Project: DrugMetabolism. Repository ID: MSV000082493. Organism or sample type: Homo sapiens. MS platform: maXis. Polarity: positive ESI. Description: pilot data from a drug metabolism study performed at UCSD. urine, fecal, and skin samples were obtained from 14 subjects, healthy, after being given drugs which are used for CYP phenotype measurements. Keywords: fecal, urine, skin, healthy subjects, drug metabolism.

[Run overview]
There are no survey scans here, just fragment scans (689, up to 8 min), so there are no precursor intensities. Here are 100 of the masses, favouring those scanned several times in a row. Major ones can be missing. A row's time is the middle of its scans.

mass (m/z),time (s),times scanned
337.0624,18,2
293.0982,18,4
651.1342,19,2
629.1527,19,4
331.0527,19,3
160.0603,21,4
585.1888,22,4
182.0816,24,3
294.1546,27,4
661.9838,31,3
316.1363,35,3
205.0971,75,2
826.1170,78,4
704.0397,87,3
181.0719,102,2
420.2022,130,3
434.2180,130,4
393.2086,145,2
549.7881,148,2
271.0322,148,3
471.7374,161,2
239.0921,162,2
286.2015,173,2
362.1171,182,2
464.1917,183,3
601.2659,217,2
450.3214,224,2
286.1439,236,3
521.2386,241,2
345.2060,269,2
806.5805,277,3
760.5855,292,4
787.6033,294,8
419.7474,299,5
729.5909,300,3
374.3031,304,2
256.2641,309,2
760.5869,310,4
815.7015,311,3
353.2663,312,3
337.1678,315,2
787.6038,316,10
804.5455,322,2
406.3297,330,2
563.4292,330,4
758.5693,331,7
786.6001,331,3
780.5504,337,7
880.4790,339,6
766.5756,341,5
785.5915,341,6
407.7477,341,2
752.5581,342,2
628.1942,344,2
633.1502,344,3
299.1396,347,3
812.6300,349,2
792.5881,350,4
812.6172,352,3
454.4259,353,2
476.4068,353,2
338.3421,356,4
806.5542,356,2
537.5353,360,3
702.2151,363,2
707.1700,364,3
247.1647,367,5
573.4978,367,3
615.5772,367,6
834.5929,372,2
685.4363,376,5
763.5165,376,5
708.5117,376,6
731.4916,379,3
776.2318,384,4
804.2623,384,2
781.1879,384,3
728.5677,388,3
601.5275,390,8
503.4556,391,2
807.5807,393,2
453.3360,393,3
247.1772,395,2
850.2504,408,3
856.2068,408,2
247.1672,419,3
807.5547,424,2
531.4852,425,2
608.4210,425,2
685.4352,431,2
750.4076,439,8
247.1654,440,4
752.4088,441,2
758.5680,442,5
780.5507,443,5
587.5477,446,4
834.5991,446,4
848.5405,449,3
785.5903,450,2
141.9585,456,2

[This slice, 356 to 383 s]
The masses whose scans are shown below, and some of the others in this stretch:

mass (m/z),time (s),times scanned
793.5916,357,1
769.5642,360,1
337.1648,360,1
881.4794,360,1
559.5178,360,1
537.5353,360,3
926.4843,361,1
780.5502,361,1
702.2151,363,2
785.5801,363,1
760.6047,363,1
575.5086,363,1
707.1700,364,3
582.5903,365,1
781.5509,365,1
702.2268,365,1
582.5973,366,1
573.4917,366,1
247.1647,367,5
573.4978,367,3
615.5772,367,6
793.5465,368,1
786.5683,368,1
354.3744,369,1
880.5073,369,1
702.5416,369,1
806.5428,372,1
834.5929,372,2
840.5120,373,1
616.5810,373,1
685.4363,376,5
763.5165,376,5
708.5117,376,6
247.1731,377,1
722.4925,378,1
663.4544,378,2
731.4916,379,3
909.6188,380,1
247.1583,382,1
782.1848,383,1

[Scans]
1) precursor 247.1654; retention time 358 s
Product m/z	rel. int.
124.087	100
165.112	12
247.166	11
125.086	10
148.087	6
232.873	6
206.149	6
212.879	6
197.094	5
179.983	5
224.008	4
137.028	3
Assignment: Tentative composition C12H19N6+. A better scan would help confirm this.
Annotated peaks:
  124.087 = C6H10N3+
  148.087 = C8H10N3+ loss of C4H9N3
  165.112 = C8H13N4+ loss of C4H6N2
  247.166 = C12H19N6+ (precursor)

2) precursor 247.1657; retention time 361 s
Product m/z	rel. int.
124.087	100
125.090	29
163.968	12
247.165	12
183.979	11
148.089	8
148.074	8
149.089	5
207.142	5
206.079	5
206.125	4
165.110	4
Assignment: Tentative composition C12H19N6+. A better scan would help confirm this.
Annotated peaks:
  124.087 = C6H10N3+
  247.165 = C12H19N6+ (precursor)

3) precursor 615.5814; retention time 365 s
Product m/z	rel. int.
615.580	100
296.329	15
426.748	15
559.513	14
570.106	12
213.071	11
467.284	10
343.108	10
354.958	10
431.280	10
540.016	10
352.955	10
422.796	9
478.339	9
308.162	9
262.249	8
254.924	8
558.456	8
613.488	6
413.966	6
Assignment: Tentative composition C38H76N2NaO2+. This ion alone may not settle the call.

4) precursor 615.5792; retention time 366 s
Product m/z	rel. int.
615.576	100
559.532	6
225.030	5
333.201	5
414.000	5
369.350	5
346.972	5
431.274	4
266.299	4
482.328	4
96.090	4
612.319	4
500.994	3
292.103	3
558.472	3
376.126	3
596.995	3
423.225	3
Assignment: Tentative composition C38H76N2NaO2+. This ion alone may not settle the call.

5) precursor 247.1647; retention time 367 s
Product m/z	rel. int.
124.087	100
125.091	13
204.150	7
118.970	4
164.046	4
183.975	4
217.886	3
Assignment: Tentative composition C12H19N6+. A better scan would help confirm this.
Annotated peaks:
  124.087 = C6H10N3+

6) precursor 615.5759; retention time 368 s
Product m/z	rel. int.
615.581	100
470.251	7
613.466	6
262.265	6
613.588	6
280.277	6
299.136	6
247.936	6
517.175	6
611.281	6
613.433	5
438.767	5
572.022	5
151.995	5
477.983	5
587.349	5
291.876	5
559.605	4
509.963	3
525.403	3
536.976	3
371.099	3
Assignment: Tentative composition C38H76N2NaO2+. This ion alone may not settle the call.

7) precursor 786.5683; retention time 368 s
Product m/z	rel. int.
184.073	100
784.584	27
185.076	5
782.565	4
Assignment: Tentative composition C43H81NO9P+.

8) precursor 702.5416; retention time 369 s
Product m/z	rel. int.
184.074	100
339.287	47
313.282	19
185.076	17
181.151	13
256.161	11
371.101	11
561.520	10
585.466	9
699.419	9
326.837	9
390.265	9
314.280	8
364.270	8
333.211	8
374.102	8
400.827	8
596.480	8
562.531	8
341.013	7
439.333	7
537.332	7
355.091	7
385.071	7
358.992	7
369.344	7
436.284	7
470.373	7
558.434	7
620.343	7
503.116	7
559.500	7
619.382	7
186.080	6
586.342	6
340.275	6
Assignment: Tentative composition C39H77NO7P+. Class: Glycerophospholipids.
Annotated peaks:
  339.287 = C21H39O3+
  436.284 = C21H43NO6P+
  439.333 = C26H48O3P+
  470.373 = C27H53NO3P+
  561.520 = C37H69O3+
  562.531 = C33H73NO3P+

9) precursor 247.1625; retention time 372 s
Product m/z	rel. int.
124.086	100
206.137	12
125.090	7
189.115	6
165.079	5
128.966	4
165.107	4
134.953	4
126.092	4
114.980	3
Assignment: Possibly a dimer of the ion at 124.086. Formula candidates: C11H23N2O4+, score 0.14.

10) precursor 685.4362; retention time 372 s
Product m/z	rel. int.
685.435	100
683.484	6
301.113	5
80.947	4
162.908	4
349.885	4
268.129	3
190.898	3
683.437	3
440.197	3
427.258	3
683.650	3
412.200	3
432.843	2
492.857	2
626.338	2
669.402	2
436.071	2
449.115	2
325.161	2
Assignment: Ion formula C42H63NaO4P+; adduct and structure open. This ion alone may not settle the call.

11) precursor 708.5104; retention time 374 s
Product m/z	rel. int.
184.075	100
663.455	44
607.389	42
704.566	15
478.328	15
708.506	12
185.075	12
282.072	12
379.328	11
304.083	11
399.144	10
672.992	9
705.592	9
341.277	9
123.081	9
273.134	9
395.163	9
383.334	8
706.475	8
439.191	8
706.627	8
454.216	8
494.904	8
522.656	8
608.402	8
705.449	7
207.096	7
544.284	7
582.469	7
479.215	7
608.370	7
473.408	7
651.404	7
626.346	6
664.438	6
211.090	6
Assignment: Tentative composition C37H75NO9P+. A better scan would help confirm this.
Annotated peaks:
  123.081 = C8H11O+
  184.075 = C12H10NO+
  282.072 = C9H17NO7P+
  379.328 = C21H48O3P+
  454.216 = C19H37NO9P+
  473.408 = C28H58O3P+
  478.328 = C24H49NO6P+
  582.469 = C34H64NO6+
  607.389 = C31H60O9P+
  663.455 = C35H68O9P+ loss of C2H7N

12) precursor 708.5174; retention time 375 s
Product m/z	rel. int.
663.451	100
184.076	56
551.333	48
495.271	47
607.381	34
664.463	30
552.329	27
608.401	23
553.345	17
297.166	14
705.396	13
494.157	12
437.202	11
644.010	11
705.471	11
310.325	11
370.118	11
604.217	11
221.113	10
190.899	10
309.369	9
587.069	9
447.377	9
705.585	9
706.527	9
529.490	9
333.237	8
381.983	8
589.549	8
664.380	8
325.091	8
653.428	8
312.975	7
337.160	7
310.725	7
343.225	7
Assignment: Tentative composition C37H75NO9P+. Class: Glycerophospholipids. A better scan would help confirm this.
Annotated peaks:
  184.076 = C12H10NO+
  333.237 = C21H33O3+
  495.271 = C23H44O9P+
  551.333 = C27H52O9P+
  552.329 = C26H51NO9P+
  553.345 = C27H54O9P+
  663.451 = C35H68O9P+ loss of C2H7N

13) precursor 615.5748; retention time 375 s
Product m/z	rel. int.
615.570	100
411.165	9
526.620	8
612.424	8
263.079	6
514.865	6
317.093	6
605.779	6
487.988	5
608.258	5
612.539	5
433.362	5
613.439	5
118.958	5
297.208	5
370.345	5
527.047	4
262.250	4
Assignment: Tentative composition C38H76N2NaO2+. This ion alone may not settle the call.

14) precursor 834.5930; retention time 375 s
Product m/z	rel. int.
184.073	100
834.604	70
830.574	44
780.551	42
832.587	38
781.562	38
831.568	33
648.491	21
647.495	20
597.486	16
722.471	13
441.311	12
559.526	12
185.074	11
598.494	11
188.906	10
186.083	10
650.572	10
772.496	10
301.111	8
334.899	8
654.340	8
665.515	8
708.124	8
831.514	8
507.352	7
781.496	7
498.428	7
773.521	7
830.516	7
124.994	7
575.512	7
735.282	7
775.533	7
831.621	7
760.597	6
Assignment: Tentative composition C48H85NO8P+. A better scan would help confirm this.
Annotated peaks:
  498.428 = C33H56NO2+
  598.494 = C35H69NO4P+
  647.495 = C36H72O7P+
  648.491 = C35H71NO7P+
  722.471 = C40H69NO8P+
  760.597 = C46H83NO5P+ loss of C2H2O3
  780.551 = C44H79NO8P+ loss of C4H6
  834.604 = C48H85NO8P+ (precursor)

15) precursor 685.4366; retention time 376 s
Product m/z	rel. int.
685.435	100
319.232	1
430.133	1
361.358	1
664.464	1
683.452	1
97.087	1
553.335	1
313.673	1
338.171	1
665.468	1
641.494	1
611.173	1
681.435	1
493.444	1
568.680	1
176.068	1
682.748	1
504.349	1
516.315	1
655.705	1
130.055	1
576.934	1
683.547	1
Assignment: Ion formula C42H63NaO4P+; adduct and structure open. This ion alone may not settle the call.

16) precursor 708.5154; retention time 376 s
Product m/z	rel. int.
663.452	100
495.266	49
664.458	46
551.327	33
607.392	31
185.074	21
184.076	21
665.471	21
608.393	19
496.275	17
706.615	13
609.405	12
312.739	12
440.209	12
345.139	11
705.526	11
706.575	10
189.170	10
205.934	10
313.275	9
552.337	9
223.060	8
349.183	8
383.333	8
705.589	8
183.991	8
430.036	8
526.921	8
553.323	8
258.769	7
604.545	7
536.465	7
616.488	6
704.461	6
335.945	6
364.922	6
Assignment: Tentative composition C37H75NO9P+. A better scan would help confirm this.
Annotated peaks:
  184.076 = C12H10NO+
  223.060 = C11H11O5+
  383.333 = C27H43O+
  495.266 = C23H44O9P+
  536.465 = C33H62NO4+
  551.327 = C27H52O9P+
  607.392 = C31H60O9P+
  608.393 = C30H59NO9P+
  609.405 = C31H62O9P+ loss of C6H13N
  663.452 = C35H68O9P+ loss of C2H7N
  665.471 = C35H70O9P+ loss of C2H5N

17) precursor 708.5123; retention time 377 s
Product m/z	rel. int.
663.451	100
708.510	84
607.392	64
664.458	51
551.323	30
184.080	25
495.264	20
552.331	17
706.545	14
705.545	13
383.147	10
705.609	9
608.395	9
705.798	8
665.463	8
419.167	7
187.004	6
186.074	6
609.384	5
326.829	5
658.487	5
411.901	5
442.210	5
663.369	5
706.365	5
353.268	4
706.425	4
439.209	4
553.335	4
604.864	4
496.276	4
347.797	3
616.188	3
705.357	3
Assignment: Tentative composition C37H75NO9P+. A better scan would help confirm this.
Annotated peaks:
  184.080 = C5H14NO6+
  186.074 = C8H12NO4+
  353.268 = C21H37O4+
  552.331 = C26H51NO9P+
  607.392 = C31H60O9P+
  663.451 = C35H68O9P+ loss of C2H7N
  664.458 = C34H67NO9P+ loss of C3H8
  708.510 = C37H75NO9P+ (precursor)

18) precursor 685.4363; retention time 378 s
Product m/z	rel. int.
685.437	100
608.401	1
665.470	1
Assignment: [M+Na]+ of C42H63O4P, probably Tris(2,4-di-tert-butylphenyl)phosphate, CC(C)(C)c1ccc(OP(=O)(Oc2ccc(C(C)(C)C)cc2C(C)(C)C)Oc2ccc(C(C)(C)C)cc2C(C)(C)C)c(C(C)(C)C)c1. This ion alone may not settle the call.

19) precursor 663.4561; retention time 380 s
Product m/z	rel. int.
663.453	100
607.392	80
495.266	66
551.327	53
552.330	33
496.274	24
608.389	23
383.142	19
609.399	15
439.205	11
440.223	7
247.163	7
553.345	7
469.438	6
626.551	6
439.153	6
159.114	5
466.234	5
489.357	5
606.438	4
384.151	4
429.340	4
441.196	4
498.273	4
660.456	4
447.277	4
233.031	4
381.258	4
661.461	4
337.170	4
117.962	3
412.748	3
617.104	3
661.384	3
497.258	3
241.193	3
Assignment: Elutes with scan 18, and the two masses fit one molecule, C42H63O4P, as [M+Na]+ there and [M+H]+ here. Formula C42H63O4P, ion [M+H]+. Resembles Tris(2,4-di-tert-butylphenyl)phosphate (CC(C)(C)c1ccc(OP(=O)(Oc2ccc(C(C)(C)C)cc2C(C)(C)C)Oc2ccc(C(C)(C)C)cc2C(C)(C)C)c(C(C)(C)C)c1) but not peak for peak; possibly an isomer.
Annotated peaks:
  383.142 = C22H24O4P+
  439.205 = C26H32O4P+
  495.266 = C30H40O4P+
  551.327 = C34H48O4P+
  607.392 = C38H56O4P+ loss of C4H8
  663.453 = C42H64O4P+ (precursor)

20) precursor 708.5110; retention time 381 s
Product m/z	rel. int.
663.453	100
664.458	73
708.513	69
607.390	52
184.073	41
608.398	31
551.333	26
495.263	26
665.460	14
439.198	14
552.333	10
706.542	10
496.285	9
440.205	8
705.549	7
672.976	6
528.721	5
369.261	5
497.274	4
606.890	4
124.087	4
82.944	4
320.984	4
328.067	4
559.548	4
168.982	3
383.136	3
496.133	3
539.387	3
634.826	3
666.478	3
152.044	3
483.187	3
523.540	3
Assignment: Tentative composition C37H75NO9P+. A better scan would help confirm this.
Annotated peaks:
  184.073 = C5H15NO4P+
  369.261 = C21H37O5+
  440.205 = C18H35NO9P+
  551.333 = C27H52O9P+
  552.333 = C26H51NO9P+
  607.390 = C31H60O9P+
  663.453 = C35H68O9P+ loss of C2H7N
  664.458 = C34H67NO9P+ loss of C3H8
  708.513 = C37H75NO9P+ (precursor)

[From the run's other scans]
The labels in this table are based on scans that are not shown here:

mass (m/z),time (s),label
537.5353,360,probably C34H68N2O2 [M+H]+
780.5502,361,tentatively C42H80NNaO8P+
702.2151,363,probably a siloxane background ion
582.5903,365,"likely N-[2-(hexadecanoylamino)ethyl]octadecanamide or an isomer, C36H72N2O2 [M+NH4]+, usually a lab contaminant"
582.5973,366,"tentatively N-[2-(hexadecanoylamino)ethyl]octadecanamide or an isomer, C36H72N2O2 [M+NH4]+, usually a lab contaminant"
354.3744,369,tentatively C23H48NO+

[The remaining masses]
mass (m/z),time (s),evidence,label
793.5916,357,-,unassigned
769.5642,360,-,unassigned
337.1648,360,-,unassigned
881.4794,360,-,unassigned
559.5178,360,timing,probably [M+Na]+ of the molecule that gives 537.5353 (C34H68N2O2)
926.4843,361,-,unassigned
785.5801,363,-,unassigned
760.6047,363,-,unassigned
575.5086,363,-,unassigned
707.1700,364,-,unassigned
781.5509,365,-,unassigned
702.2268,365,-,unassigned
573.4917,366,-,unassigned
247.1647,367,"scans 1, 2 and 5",tentatively C12H19N6+
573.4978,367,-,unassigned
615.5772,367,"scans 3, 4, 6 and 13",tentatively C38H76N2NaO2+
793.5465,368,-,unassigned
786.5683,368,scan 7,tentatively C43H81NO9P+
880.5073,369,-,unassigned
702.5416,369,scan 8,tentatively C39H77NO7P+
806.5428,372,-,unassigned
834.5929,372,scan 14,tentatively C48H85NO8P+
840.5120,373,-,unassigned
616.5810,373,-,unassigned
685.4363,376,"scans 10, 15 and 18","likely Tris(2,4-di-tert-butylphenyl)phosphate, C42H63O4P [M+Na]+, usually a lab contaminant"
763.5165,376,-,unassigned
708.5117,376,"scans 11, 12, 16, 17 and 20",tentatively C37H75NO9P+
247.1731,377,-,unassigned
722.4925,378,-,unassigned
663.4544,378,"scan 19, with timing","probably [M+H]+ of the molecule that gives 685.4363 (likely Tris(2,4-di-tert-butylphenyl)phosphate), usually a lab contaminant"
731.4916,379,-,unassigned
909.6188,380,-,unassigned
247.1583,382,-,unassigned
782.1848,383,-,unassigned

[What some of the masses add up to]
- At 360 s, 2 masses probably come from one molecule, C34H68N2O2: 537.5353 [M+H]+ and 559.5178 [M+Na]+.
- At 376 s, 2 masses probably come from one molecule, likely Tris(2,4-di-tert-butylphenyl)phosphate (C42H63O4P), usually a lab contaminant: 685.4363 [M+Na]+ and 663.4544 [M+H]+.